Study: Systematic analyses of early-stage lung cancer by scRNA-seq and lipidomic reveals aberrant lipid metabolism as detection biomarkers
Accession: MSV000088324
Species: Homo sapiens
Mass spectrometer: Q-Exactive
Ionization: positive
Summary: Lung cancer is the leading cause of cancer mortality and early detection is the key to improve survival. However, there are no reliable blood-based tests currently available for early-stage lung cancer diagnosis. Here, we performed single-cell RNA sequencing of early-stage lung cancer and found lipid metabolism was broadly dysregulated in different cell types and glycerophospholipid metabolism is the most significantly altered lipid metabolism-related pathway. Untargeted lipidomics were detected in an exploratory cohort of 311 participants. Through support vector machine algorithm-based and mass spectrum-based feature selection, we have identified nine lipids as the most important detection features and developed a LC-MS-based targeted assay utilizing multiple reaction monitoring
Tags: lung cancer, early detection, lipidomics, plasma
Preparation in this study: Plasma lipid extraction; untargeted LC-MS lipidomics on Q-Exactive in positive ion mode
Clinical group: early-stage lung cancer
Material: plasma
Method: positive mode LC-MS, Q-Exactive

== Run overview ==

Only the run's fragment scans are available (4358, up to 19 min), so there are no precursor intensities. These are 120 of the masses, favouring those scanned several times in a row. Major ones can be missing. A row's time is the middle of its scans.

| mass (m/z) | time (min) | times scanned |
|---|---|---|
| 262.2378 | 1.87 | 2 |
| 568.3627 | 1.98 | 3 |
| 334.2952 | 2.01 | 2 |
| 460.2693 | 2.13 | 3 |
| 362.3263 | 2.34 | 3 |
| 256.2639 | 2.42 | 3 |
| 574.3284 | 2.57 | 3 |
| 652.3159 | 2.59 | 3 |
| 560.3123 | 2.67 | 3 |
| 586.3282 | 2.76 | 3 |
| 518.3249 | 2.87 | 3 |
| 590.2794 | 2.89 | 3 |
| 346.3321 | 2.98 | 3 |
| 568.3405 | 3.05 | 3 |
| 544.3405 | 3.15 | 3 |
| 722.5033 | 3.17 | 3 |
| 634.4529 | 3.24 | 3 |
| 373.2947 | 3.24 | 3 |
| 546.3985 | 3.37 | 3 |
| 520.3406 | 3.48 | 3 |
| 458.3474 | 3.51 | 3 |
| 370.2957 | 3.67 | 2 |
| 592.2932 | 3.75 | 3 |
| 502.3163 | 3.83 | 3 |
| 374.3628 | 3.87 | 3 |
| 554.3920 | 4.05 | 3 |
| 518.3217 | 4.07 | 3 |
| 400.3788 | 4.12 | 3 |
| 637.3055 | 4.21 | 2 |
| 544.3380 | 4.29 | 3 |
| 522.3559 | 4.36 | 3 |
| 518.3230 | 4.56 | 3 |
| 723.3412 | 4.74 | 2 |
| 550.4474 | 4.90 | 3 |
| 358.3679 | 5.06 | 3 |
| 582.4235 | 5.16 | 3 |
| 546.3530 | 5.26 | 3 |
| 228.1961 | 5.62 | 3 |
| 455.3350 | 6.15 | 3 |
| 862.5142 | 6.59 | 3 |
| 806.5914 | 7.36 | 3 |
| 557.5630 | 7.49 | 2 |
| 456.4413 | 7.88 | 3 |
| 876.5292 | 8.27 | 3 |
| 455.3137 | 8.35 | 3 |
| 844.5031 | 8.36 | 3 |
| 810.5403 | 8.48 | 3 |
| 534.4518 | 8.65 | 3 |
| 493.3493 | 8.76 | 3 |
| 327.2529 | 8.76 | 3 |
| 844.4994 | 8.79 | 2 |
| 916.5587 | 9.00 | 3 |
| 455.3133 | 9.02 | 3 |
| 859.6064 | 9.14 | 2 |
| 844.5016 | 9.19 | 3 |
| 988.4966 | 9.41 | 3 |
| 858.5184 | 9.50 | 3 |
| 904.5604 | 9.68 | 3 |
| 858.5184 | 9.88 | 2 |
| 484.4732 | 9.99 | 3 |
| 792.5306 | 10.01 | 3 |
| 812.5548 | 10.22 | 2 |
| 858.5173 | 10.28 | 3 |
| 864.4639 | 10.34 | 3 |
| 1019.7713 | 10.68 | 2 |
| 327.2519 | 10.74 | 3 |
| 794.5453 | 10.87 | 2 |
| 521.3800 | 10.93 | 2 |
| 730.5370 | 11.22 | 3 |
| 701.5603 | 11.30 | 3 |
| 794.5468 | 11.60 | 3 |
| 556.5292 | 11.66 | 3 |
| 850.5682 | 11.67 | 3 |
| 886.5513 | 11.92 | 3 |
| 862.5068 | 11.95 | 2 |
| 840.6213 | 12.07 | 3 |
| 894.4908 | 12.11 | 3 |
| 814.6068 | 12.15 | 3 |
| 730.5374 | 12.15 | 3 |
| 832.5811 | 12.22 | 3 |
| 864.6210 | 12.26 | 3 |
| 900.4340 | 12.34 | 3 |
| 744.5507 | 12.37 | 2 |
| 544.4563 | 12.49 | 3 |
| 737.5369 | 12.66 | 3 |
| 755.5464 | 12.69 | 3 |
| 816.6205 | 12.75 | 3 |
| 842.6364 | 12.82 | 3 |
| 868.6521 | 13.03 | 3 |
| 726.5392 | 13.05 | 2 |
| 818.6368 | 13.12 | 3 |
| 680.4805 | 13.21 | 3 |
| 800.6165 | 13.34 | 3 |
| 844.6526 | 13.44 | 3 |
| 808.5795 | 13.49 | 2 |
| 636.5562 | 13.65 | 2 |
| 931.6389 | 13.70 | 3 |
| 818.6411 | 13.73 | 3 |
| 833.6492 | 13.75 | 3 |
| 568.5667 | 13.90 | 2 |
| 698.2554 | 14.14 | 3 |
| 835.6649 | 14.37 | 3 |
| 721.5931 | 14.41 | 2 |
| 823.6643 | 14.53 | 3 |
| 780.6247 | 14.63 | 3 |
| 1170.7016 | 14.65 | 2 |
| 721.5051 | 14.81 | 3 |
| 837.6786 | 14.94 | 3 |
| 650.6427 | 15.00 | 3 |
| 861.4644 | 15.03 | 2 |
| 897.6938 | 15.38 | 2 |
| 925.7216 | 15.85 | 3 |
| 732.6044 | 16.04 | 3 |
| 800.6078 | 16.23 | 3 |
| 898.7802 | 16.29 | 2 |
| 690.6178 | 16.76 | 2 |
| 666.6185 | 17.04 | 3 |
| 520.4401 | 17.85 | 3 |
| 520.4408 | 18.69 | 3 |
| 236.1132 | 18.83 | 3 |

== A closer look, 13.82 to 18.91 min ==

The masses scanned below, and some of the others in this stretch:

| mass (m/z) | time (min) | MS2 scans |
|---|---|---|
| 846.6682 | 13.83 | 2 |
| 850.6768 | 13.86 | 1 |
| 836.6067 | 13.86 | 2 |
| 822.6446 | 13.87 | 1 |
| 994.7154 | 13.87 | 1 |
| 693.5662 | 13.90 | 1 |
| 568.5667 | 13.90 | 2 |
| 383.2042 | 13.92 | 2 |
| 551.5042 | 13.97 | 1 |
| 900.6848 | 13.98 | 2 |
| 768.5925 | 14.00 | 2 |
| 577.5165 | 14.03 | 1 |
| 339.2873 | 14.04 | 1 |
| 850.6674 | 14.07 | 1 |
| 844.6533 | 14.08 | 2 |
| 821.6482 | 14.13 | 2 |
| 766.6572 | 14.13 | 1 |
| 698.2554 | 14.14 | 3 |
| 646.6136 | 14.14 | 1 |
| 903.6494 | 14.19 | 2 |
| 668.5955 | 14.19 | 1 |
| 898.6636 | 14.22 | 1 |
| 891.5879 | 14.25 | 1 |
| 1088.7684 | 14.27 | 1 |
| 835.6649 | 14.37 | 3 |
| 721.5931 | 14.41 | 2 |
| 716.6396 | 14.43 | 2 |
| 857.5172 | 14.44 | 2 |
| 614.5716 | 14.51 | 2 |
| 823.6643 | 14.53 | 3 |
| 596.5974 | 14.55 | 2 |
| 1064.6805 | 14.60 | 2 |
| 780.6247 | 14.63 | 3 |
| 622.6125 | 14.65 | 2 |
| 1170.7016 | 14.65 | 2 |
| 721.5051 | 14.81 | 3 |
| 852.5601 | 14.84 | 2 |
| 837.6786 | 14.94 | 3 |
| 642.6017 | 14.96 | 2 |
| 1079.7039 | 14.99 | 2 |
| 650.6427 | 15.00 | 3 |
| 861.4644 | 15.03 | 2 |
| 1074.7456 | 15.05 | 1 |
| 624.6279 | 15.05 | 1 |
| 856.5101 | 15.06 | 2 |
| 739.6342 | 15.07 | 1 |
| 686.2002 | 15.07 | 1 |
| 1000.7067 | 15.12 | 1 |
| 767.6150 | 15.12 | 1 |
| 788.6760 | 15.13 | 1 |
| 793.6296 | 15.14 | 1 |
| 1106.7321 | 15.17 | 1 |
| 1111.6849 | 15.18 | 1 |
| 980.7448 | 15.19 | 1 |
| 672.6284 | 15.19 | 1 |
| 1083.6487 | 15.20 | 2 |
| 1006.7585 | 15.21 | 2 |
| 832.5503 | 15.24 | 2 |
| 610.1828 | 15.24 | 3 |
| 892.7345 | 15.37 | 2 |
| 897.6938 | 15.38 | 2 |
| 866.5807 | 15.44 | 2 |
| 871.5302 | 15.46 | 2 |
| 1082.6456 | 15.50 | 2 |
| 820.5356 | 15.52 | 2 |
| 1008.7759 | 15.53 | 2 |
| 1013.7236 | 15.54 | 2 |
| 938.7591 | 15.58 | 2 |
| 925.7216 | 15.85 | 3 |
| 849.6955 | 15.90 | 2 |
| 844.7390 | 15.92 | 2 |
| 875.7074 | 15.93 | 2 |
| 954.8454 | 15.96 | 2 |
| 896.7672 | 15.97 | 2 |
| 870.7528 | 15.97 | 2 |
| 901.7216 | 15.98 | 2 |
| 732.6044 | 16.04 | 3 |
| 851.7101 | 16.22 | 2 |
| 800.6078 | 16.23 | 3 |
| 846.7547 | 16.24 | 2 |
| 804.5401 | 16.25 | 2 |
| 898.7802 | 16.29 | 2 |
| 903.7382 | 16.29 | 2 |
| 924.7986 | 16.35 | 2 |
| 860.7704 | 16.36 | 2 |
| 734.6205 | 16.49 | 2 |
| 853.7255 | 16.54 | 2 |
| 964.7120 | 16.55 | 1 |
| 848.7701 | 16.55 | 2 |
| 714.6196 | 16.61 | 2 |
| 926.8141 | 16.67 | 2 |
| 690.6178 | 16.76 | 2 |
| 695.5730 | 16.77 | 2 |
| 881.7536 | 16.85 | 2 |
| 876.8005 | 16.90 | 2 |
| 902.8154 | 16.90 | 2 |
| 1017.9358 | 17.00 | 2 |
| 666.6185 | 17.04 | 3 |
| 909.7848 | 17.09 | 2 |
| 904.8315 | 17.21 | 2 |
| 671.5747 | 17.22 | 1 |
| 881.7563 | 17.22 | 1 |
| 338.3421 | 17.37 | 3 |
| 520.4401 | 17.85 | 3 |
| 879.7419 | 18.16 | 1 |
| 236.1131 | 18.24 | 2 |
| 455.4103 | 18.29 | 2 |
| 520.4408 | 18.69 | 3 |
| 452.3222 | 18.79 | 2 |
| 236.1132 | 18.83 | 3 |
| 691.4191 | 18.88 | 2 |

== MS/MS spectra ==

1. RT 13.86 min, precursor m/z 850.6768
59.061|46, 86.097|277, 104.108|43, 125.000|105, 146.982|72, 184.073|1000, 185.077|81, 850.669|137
Probably PC O-42:5, C50H92NO7P, as [M+H]+.
Peaks: 86.097 C5H12N+; 104.108 C5H14NO+; 125.000 C2H6O4P+; 184.073 C5H15NO4P+; 850.669 C50H93NO7P+ (precursor)

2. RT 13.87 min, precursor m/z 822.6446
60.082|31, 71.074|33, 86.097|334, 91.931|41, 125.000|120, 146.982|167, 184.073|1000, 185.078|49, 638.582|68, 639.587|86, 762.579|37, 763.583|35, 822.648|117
C48H89NO7P+; most likely C48H88NO7P as [M+H]+. No structure assigned. A better scan would help confirm this.
Peaks: 86.097 C5H12N+; 125.000 C2H6O4P+; 184.073 C5H15NO4P+; 822.648 C48H89NO7P+ (precursor)

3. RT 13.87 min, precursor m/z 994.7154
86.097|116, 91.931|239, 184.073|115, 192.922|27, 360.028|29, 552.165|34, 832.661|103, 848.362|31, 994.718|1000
Precursor loses C6H10O5 to 832.661. By mass alone: 86.097 C5H12N+. Formula: undetermined. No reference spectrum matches.

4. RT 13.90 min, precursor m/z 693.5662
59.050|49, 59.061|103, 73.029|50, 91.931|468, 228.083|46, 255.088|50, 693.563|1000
Composition C40H78NaO7+; not identified further. Another ion of the same compound would help confirm this.

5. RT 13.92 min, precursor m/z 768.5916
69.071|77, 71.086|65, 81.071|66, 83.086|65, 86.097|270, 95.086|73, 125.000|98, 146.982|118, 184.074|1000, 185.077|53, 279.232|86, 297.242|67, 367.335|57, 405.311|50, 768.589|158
Tentative composition C44H83NO7P+.
Peaks: 69.071 C5H9+; 71.086 C5H11+; 81.071 C6H9+; 83.086 C6H11+; 86.097 C5H12N+; 95.086 C7H11+; 125.000 C2H6O4P+; 184.074 C5H15NO4P+; 279.232 C18H31O2+; 297.242 C18H33O3+; 367.335 C27H43+; 768.589 C44H83NO7P+ (precursor)

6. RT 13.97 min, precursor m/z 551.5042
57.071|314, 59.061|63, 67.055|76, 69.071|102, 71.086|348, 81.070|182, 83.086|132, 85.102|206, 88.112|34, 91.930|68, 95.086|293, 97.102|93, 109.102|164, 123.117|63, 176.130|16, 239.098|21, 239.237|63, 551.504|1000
Tentative composition C35H67O4+.
Peaks: 57.071 C4H9+; 67.055 C5H7+; 69.071 C5H9+; 71.086 C5H11+; 81.070 C6H9+; 83.086 C6H11+; 85.102 C6H13+; 95.086 C7H11+; 97.102 C7H13+; 109.102 C8H13+; 123.117 C9H15+; 239.237 C16H31O+; 551.504 C35H67O4+ (precursor)

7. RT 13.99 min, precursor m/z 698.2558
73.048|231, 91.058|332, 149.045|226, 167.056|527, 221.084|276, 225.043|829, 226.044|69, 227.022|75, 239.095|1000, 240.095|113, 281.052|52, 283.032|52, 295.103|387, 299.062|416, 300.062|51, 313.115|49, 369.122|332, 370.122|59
Reads as siloxane background ion.

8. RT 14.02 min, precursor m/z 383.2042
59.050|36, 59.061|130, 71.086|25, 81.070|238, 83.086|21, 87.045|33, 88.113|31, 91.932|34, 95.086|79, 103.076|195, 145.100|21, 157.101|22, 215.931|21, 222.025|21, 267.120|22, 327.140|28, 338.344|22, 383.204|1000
Likely Tributyl citrate, CCCCOC(=O)CC(O)(CC(=O)OCCCC)C(=O)OCCCC (C18H32O7, [M+Na]+). A better scan would help confirm this.
Structure candidates for C18H32O7 [M+Na]+, most likely first: Tributyl citrate, CCCCOC(=O)CC(O)(CC(=O)OCCCC)C(=O)OCCCC: 0.72; not listed: 0.28
Peaks: 59.050 C3H7O+; 71.086 C5H11+; 81.070 C6H9+; 83.086 C6H11+; 87.045 C4H7O2+; 95.086 C7H11+; 103.076 C5H11O2+ (*C(=O)OCCCC); 267.120 C12H20NaO5+; 327.140 C14H24NaO7+ (C4H8 lost); 383.204 C18H32NaO7+ (precursor)

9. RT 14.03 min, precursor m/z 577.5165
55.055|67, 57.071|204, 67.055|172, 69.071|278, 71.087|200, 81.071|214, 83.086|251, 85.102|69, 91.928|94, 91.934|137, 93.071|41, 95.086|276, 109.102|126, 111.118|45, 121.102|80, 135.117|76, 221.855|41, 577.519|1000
Tentative composition C37H69O4+. Likely class: Glycerolipids.
Peaks: 55.055 C4H7+; 57.071 C4H9+; 67.055 C5H7+; 69.071 C5H9+; 71.087 C5H11+; 81.071 C6H9+; 83.086 C6H11+; 85.102 C6H13+; 93.071 C7H9+; 95.086 C7H11+; 109.102 C8H13+; 111.118 C8H15+; 121.102 C9H13+; 135.117 C10H15+; 577.519 C37H69O4+ (precursor)

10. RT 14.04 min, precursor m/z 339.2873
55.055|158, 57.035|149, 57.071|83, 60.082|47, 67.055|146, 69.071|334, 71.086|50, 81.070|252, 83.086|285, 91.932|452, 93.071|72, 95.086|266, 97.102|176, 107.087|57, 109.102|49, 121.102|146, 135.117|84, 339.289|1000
Composition C21H39O3+; not identified further. May be an in-source fragment.
Peaks: 55.055 C4H7+; 57.035 C3H5O+; 57.071 C4H9+; 67.055 C5H7+; 69.071 C5H9+; 71.086 C5H11+; 81.070 C6H9+; 83.086 C6H11+; 93.071 C7H9+; 95.086 C7H11+; 97.102 C7H13+; 107.087 C8H11+; 109.102 C8H13+; 121.102 C9H13+; 135.117 C10H15+; 339.289 C21H39O3+ (precursor)

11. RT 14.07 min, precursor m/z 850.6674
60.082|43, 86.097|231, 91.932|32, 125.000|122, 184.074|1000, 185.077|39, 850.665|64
Probably PC O-42:5, C50H92NO7P, as [M+H]+.
Peaks: 60.082 C3H10N+; 86.097 C5H12N+; 125.000 C2H6O4P+; 184.074 C5H15NO4P+; 850.665 C50H93NO7P+ (precursor)

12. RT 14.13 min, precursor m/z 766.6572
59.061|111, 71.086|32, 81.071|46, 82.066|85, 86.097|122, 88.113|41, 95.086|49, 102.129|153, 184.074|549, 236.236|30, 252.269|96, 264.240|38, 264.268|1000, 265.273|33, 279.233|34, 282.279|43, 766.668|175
By mass alone: 102.129 C6H16N+, 86.097 C5H12N+, 82.066 C5H8N+, 59.061 C2H7N2+. Formula: undetermined. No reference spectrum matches.

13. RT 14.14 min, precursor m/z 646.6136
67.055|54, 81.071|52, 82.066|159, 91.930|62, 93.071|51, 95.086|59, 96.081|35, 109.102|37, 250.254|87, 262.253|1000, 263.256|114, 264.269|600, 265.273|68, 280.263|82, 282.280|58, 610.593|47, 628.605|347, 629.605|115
Lipid: Cer 42:3;O2 (C42H79NO3, [M+H]+).
Peaks: 67.055 C5H7+; 81.071 C6H9+; 82.066 C5H8N+; 93.071 C7H9+; 95.086 C7H11+; 250.254 C17H32N+; 262.253 C18H32N+; 264.269 C18H34N+; 280.263 C18H34NO+; 282.280 C18H36NO+; 610.593 C42H76NO+ (2 H2O lost); 628.605 C42H78NO2+ (H2O lost)

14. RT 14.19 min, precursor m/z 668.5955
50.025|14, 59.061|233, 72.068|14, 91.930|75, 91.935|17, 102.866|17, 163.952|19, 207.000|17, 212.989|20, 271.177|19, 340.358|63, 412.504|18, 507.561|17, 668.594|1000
Appears at about the same time as scan 13, and the two masses fit one molecule, C42H79NO3, as [M+H]+ there and [M+Na]+ here. The ion is then C42H79NNaO3+.

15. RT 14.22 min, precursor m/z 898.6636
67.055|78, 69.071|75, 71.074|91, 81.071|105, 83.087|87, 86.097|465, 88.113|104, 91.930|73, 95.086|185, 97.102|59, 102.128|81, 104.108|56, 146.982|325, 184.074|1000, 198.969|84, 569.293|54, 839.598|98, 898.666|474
By mass alone: 104.108 C5H14NO+, 102.128 C6H16N+, 97.102 C7H13+, 95.086 C7H11+, 88.113 C5H14N+, 86.097 C5H12N+, 83.087 C6H11+, 81.071 C6H9+, 69.071 C5H9+, 67.055 C5H7+. Formula: undetermined. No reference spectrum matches.

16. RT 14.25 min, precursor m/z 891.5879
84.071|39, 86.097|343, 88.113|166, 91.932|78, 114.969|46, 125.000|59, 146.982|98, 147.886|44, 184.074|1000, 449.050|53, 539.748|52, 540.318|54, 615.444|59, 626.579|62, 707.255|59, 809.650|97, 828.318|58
By mass alone: 88.113 C5H14N+, 86.097 C5H12N+. Formula: undetermined. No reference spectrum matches.

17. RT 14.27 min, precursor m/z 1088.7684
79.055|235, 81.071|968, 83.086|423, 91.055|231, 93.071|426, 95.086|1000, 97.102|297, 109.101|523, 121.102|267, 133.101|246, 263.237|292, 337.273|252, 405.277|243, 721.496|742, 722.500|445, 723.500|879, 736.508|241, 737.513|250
By mass alone: 121.102 C9H13+, 109.101 C8H13+, 97.102 C7H13+, 95.086 C7H11+, 93.071 C7H9+, 91.055 C7H7+, 83.086 C6H11+, 81.071 C6H9+, 79.055 C6H7+. Formula: undetermined. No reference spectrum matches.

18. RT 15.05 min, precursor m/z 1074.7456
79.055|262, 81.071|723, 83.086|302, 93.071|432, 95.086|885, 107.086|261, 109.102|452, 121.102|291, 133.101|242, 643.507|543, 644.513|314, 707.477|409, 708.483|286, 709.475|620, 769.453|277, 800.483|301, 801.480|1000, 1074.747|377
By mass alone: 133.101 C10H13+, 121.102 C9H13+, 109.102 C8H13+, 107.086 C8H11+, 95.086 C7H11+, 93.071 C7H9+, 83.086 C6H11+, 81.071 C6H9+, 79.055 C6H7+. Formula: undetermined. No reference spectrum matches.

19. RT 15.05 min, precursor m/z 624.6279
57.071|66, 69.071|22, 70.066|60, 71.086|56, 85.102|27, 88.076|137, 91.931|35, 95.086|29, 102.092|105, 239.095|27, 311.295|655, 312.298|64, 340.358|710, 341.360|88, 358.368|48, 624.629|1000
Tentatively 2-[2-hydroxyethyl(octadecyl)amino]ethyl octadecanoate, CCCCCCCCCCCCCCCCCCN(CCO)CCOC(=O)CCCCCCCCCCCCCCCCC or a related isomer (C40H81NO3, [M+H]+). Likely class: Fatty Acyls.
Peaks: 57.071 C4H9+; 70.066 C4H8N+; 71.086 C5H11+; 88.076 C4H10NO+; 95.086 C7H11+; 102.092 C5H12NO+; 311.295 C20H39O2+; 340.358 C22H46NO+; 358.368 C22H48NO2+; 624.629 C40H82NO3+ (precursor)

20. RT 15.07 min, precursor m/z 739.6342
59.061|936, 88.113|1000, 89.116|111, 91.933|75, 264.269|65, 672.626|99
By mass alone: 88.113 C5H14N+, 59.061 C2H7N2+. Formula: undetermined. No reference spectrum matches.

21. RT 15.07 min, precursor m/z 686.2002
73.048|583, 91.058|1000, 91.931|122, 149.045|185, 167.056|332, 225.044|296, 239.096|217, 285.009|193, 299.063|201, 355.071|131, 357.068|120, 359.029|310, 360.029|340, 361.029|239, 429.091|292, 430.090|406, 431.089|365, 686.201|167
Reads as siloxane background ion.

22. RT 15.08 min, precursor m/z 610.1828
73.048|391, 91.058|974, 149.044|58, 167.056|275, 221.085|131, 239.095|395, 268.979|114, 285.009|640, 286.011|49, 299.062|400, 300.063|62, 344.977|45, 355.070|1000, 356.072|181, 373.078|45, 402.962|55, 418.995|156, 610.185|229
Reads as siloxane background ion.

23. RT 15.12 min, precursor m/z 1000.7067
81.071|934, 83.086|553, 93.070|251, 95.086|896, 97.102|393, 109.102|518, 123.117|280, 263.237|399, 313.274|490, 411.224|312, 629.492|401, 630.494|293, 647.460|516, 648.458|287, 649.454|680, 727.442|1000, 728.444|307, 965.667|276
By mass alone: 123.117 C9H15+, 109.102 C8H13+, 97.102 C7H13+, 95.086 C7H11+, 93.070 C7H9+, 83.086 C6H11+, 81.071 C6H9+. Formula: undetermined. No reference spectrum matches.

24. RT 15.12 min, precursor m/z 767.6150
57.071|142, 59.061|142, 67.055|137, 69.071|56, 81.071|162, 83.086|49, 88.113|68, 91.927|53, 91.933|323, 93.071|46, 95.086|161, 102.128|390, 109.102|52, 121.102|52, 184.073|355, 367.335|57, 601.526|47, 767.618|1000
By mass alone: 121.102 C9H13+, 109.102 C8H13+, 102.128 C6H16N+, 95.086 C7H11+, 93.071 C7H9+, 88.113 C5H14N+, 83.086 C6H11+, 81.071 C6H9+, 69.071 C5H9+, 67.055 C5H7+, 59.061 C2H7N2+, 57.071 C4H9+. Formula: undetermined. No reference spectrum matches.

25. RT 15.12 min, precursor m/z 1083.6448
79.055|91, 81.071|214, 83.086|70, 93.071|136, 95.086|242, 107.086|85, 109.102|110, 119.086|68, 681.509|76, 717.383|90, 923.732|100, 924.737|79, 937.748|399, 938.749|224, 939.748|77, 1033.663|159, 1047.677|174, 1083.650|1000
Precursor loses HCl to 1047.677. By mass alone: 119.086 C9H11+, 109.102 C8H13+, 107.086 C8H11+, 95.086 C7H11+, 93.071 C7H9+, 83.086 C6H11+, 81.071 C6H9+, 79.055 C6H7+. Formula: undetermined. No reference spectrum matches.

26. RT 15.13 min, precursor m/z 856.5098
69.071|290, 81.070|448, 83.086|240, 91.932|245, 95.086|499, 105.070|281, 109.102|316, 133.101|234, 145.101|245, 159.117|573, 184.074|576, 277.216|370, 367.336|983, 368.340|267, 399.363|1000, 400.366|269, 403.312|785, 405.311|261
By mass alone: 133.101 C10H13+, 109.102 C8H13+, 105.070 C8H9+, 95.086 C7H11+, 83.086 C6H11+, 81.070 C6H9+, 69.071 C5H9+. Formula: undetermined. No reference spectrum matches.

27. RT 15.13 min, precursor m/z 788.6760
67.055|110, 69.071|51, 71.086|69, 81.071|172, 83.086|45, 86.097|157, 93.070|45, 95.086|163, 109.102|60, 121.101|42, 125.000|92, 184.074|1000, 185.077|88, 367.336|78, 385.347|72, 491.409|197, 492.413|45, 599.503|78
By mass alone: 109.102 C8H13+, 95.086 C7H11+, 86.097 C5H12N+, 81.071 C6H9+, 71.086 C5H11+, 69.071 C5H9+, 67.055 C5H7+. Formula: undetermined. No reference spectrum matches.

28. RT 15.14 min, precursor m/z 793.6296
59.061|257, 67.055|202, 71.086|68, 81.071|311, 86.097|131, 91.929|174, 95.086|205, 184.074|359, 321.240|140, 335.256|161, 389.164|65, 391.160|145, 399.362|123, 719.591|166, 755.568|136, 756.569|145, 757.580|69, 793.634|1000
By mass alone: 95.086 C7H11+, 86.097 C5H12N+, 81.071 C6H9+, 71.086 C5H11+, 67.055 C5H7+, 59.061 C2H7N2+. Formula: undetermined. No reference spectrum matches.

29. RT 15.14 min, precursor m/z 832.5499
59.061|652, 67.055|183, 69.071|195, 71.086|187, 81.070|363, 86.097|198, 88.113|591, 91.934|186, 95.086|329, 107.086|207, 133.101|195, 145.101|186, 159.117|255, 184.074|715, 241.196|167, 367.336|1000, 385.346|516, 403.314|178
By mass alone: 159.117 C12H15+, 133.101 C10H13+, 107.086 C8H11+, 95.086 C7H11+, 88.113 C5H14N+, 86.097 C5H12N+, 81.070 C6H9+, 71.086 C5H11+, 69.071 C5H9+, 67.055 C5H7+, 59.061 C2H7N2+. Formula: undetermined. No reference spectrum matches.

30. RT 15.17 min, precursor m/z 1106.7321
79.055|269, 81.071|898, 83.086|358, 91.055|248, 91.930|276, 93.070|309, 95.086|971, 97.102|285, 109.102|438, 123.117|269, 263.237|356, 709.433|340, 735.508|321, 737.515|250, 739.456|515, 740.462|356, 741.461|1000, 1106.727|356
By mass alone: 123.117 C9H15+, 109.102 C8H13+, 97.102 C7H13+, 95.086 C7H11+, 93.070 C7H9+, 91.055 C7H7+, 83.086 C6H11+, 81.071 C6H9+, 79.055 C6H7+. Formula: undetermined. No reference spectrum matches.

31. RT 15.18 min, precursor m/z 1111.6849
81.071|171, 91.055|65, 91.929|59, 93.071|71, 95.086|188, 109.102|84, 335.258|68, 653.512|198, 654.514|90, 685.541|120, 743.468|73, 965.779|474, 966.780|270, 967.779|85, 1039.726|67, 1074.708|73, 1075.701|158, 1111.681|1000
By mass alone: 109.102 C8H13+, 95.086 C7H11+, 93.071 C7H9+, 91.055 C7H7+, 81.071 C6H9+. Formula: undetermined. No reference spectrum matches.

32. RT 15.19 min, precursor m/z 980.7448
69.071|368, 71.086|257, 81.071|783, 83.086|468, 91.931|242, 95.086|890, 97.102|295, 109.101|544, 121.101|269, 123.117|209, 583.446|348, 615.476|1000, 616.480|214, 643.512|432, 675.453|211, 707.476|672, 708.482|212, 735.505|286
By mass alone: 123.117 C9H15+, 121.101 C9H13+, 109.101 C8H13+, 97.102 C7H13+, 95.086 C7H11+, 83.086 C6H11+, 81.071 C6H9+, 71.086 C5H11+, 69.071 C5H9+. Formula: undetermined. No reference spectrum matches.

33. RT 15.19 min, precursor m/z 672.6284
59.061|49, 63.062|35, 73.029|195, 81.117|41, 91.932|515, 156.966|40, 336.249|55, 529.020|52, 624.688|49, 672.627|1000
Composition C42H83NNaO3+; not identified further. Another ion of the same compound would help confirm this.

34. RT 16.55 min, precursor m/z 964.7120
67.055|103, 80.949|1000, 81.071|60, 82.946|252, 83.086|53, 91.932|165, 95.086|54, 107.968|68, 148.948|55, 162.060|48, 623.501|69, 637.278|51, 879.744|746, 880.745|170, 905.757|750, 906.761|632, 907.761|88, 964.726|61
By mass alone: 95.086 C7H11+, 83.086 C6H11+, 81.071 C6H9+, 67.055 C5H7+. Formula: undetermined. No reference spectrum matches.

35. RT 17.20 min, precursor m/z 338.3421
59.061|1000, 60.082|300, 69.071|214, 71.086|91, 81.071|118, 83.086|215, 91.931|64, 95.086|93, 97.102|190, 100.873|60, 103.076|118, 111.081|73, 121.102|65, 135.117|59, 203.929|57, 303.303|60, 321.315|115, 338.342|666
C22H44NO+; most likely C22H43NO as [M+H]+. No structure assigned.
Peaks: 60.082 C3H10N+; 69.071 C5H9+; 71.086 C5H11+; 81.071 C6H9+; 83.086 C6H11+; 95.086 C7H11+; 97.102 C7H13+; 111.081 C7H11O+; 121.102 C9H13+; 135.117 C10H15+; 303.303 C22H39+ (H2O + NH3 lost); 321.315 C22H41O+ (NH3 lost); 338.342 C22H44NO+ (precursor)

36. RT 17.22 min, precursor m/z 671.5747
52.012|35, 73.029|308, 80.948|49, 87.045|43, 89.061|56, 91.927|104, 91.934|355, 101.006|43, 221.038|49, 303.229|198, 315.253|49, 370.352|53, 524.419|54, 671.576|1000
Composition C45H76NaO2+; not identified further. A better scan would help confirm this.

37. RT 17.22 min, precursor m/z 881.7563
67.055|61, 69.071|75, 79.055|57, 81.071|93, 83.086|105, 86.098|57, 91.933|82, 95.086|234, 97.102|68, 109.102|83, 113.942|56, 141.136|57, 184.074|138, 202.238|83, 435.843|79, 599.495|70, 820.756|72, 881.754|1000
By mass alone: 109.102 C8H13+, 97.102 C7H13+, 95.086 C7H11+, 86.098 C5H12N+, 83.086 C6H11+, 81.071 C6H9+, 79.055 C6H7+, 69.071 C5H9+, 67.055 C5H7+. Formula: undetermined. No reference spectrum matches.

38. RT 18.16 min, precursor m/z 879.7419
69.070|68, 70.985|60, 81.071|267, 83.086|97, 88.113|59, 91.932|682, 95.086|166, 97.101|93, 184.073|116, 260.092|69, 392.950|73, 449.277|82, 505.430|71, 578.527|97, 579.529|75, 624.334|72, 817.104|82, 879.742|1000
Composition C55H100NaO6+; not identified further. Another ion of the same compound would help confirm this.

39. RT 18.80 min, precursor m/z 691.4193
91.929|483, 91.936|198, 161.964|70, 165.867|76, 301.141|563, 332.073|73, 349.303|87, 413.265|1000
C40H60NaO8+; most likely C40H60O8 as [M+Na]+. No structure assigned. A better scan would help confirm this.
Structure candidates for C40H60O8 [M+Na]+, most likely first: CCC(C)C(=O)c1c(O)c(CC=C(C)C)c(O)c(C(CCCCC(C)C)c2c(O)c(CC=C(C)C)c(O)c(C(O)C(C)CC)c2O)c1O (in silico): 0.13; not listed: 0.87
Peaks: 301.141 C16H22NaO4+; 413.265 C24H38NaO4+

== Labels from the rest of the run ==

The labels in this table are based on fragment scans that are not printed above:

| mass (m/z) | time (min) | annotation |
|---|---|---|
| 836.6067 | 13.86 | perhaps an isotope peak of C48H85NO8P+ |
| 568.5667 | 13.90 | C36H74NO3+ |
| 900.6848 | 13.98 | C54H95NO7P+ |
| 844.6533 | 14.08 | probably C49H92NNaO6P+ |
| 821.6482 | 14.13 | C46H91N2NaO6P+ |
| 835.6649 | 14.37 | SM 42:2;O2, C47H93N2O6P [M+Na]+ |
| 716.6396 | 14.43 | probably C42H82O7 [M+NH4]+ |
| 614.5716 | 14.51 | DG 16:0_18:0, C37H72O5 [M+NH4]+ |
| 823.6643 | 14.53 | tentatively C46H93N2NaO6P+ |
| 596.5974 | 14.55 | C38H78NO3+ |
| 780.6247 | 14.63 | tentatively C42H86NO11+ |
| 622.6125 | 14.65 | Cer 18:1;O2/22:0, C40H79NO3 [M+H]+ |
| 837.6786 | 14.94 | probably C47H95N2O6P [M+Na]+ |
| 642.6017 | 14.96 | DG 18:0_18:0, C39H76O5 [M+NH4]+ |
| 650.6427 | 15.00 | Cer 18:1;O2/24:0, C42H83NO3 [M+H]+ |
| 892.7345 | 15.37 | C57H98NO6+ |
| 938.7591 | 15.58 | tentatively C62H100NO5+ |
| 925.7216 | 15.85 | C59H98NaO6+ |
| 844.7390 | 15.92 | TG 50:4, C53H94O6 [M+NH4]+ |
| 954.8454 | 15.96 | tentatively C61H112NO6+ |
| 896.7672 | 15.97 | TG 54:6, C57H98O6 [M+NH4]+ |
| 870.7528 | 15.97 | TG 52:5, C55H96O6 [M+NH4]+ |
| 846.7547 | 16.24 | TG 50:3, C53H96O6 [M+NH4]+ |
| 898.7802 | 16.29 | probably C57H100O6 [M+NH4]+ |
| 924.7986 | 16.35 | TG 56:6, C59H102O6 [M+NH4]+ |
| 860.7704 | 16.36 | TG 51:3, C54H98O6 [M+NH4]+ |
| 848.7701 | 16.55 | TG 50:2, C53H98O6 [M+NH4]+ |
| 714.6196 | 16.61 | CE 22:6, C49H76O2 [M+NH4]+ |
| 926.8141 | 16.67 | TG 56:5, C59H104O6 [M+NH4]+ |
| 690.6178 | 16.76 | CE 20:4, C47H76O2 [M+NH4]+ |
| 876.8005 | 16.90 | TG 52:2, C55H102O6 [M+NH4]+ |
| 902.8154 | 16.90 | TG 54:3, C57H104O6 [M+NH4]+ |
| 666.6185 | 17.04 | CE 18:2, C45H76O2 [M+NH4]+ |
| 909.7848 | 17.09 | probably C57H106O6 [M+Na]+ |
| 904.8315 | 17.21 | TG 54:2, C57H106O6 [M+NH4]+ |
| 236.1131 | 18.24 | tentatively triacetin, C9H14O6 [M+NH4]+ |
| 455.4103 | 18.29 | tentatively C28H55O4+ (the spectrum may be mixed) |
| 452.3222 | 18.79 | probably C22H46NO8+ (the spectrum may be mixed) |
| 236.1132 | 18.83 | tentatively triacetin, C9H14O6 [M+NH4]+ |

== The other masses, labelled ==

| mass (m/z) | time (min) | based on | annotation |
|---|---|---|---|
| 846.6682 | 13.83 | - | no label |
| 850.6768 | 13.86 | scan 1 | likely PC O-42:5, C50H92NO7P [M+H]+ |
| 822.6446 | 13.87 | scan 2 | probably C48H88NO7P [M+H]+ |
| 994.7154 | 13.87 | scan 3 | no label |
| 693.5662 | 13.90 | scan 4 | probably C40H78NaO7+ |
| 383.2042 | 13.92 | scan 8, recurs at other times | likely Tributyl citrate, C18H32O7 [M+Na]+, usually a lab contaminant (perhaps background, or a peak's tail) |
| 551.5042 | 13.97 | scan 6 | tentatively C35H67O4+ |
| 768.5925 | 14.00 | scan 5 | tentatively C44H83NO7P+ |
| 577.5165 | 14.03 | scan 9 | tentatively C37H69O4+ |
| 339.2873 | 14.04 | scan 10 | probably C21H39O3+ |
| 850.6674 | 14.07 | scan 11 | likely PC O-42:5, C50H92NO7P [M+H]+ |
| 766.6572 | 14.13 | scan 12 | no label |
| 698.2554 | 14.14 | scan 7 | probably a siloxane background ion |
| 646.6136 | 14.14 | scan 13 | Cer 42:3;O2, C42H79NO3 [M+H]+ |
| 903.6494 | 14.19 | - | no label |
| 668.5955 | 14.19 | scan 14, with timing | probably [M+Na]+ of the molecule that gives 646.6136 (Cer 42:3;O2) |
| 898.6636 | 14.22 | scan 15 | no label |
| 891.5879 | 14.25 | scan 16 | no label |
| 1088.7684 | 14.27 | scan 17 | no label |
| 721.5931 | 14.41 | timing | probably [M+Na]+ of the molecule that gives 716.6396 (C42H82O7) |
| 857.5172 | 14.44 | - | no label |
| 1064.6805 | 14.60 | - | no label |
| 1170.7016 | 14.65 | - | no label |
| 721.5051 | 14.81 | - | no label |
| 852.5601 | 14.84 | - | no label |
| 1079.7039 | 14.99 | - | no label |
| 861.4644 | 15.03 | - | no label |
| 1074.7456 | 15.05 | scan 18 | no label |
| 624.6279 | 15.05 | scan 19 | tentatively 2-[2-hydroxyethyl(octadecyl)amino]ethyl octadecanoate or an isomer, C40H81NO3 [M+H]+, usually a lab contaminant |
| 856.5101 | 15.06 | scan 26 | no label |
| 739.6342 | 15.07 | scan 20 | no label |
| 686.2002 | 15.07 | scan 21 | probably a siloxane background ion |
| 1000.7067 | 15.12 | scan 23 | no label |
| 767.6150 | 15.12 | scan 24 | no label |
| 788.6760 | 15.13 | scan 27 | no label |
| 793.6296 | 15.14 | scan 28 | no label |
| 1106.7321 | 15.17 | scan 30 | no label |
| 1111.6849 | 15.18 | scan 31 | no label |
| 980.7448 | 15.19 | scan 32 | no label |
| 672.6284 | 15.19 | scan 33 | probably C42H83NNaO3+ |
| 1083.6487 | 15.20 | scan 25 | no label |
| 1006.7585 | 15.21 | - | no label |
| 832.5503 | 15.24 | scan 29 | no label |
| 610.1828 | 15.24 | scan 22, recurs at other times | probably a siloxane background ion (perhaps background, or a peak's tail) |
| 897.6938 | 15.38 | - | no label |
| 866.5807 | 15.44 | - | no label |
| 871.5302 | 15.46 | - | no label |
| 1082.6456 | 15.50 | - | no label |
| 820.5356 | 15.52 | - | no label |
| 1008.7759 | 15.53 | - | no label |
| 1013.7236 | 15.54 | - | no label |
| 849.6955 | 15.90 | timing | probably [M+Na]+ of the molecule that gives 844.7390 (TG 50:4) |
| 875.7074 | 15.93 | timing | probably [M+Na]+ of the molecule that gives 870.7528 (TG 52:5) |
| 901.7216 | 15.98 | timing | probably [M+Na]+ of the molecule that gives 896.7672 (TG 54:6) |
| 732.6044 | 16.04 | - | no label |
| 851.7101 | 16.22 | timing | probably [M+Na]+ of the molecule that gives 846.7547 (TG 50:3) |
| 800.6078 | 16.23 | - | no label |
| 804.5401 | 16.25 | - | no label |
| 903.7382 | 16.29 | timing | probably [M+Na]+ of the molecule that gives 898.7802 (C57H100O6) |
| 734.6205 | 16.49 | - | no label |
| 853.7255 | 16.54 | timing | probably [M+Na]+ of the molecule that gives 848.7701 (TG 50:2) |
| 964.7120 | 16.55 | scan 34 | no label |
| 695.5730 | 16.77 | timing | probably [M+Na]+ of the molecule that gives 690.6178 (CE 20:4) |
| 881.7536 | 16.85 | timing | probably [M+Na]+ of the molecule that gives 876.8005 (TG 52:2) |
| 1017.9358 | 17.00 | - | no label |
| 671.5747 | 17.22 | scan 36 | probably C45H76NaO2+ |
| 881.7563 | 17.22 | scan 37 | no label |
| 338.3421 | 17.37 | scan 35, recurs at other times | probably C22H43NO [M+H]+ (perhaps background, or a peak's tail) |
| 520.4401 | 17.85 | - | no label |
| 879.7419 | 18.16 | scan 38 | probably C55H100NaO6+ |
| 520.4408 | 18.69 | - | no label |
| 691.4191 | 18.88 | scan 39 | probably C40H60O8 [M+Na]+ |

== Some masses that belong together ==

- At 14.14 min, 2 masses probably come from one molecule, Cer 42:3;O2 (C42H79NO3): 646.6136 [M+H]+ and 668.5955 [M+Na]+.
- At 14.43 min, 2 masses probably come from one molecule, C42H82O7: 716.6396 [M+NH4]+ and 721.5931 [M+Na]+.
- At 15.92 min, 2 masses probably come from one molecule, TG 50:4 (C53H94O6): 844.7390 [M+NH4]+ and 849.6955 [M+Na]+.
- At 15.97 min, 2 masses probably come from one molecule, TG 54:6 (C57H98O6): 896.7672 [M+NH4]+ and 901.7216 [M+Na]+.
- At 15.97 min, 2 masses probably come from one molecule, TG 52:5 (C55H96O6): 870.7528 [M+NH4]+ and 875.7074 [M+Na]+.
- At 16.24 min, 2 masses probably come from one molecule, TG 50:3 (C53H96O6): 846.7547 [M+NH4]+ and 851.7101 [M+Na]+.
- At 16.29 min, 2 masses probably come from one molecule, C57H100O6: 898.7802 [M+NH4]+ and 903.7382 [M+Na]+.
- At 16.55 min, 2 masses probably come from one molecule, TG 50:2 (C53H98O6): 848.7701 [M+NH4]+ and 853.7255 [M+Na]+.
- At 16.76 min, 2 masses probably come from one molecule, CE 20:4 (C47H76O2): 690.6178 [M+NH4]+ and 695.5730 [M+Na]+.
- At 16.90 min, 2 masses probably come from one molecule, TG 52:2 (C55H102O6): 876.8005 [M+NH4]+ and 881.7536 [M+Na]+.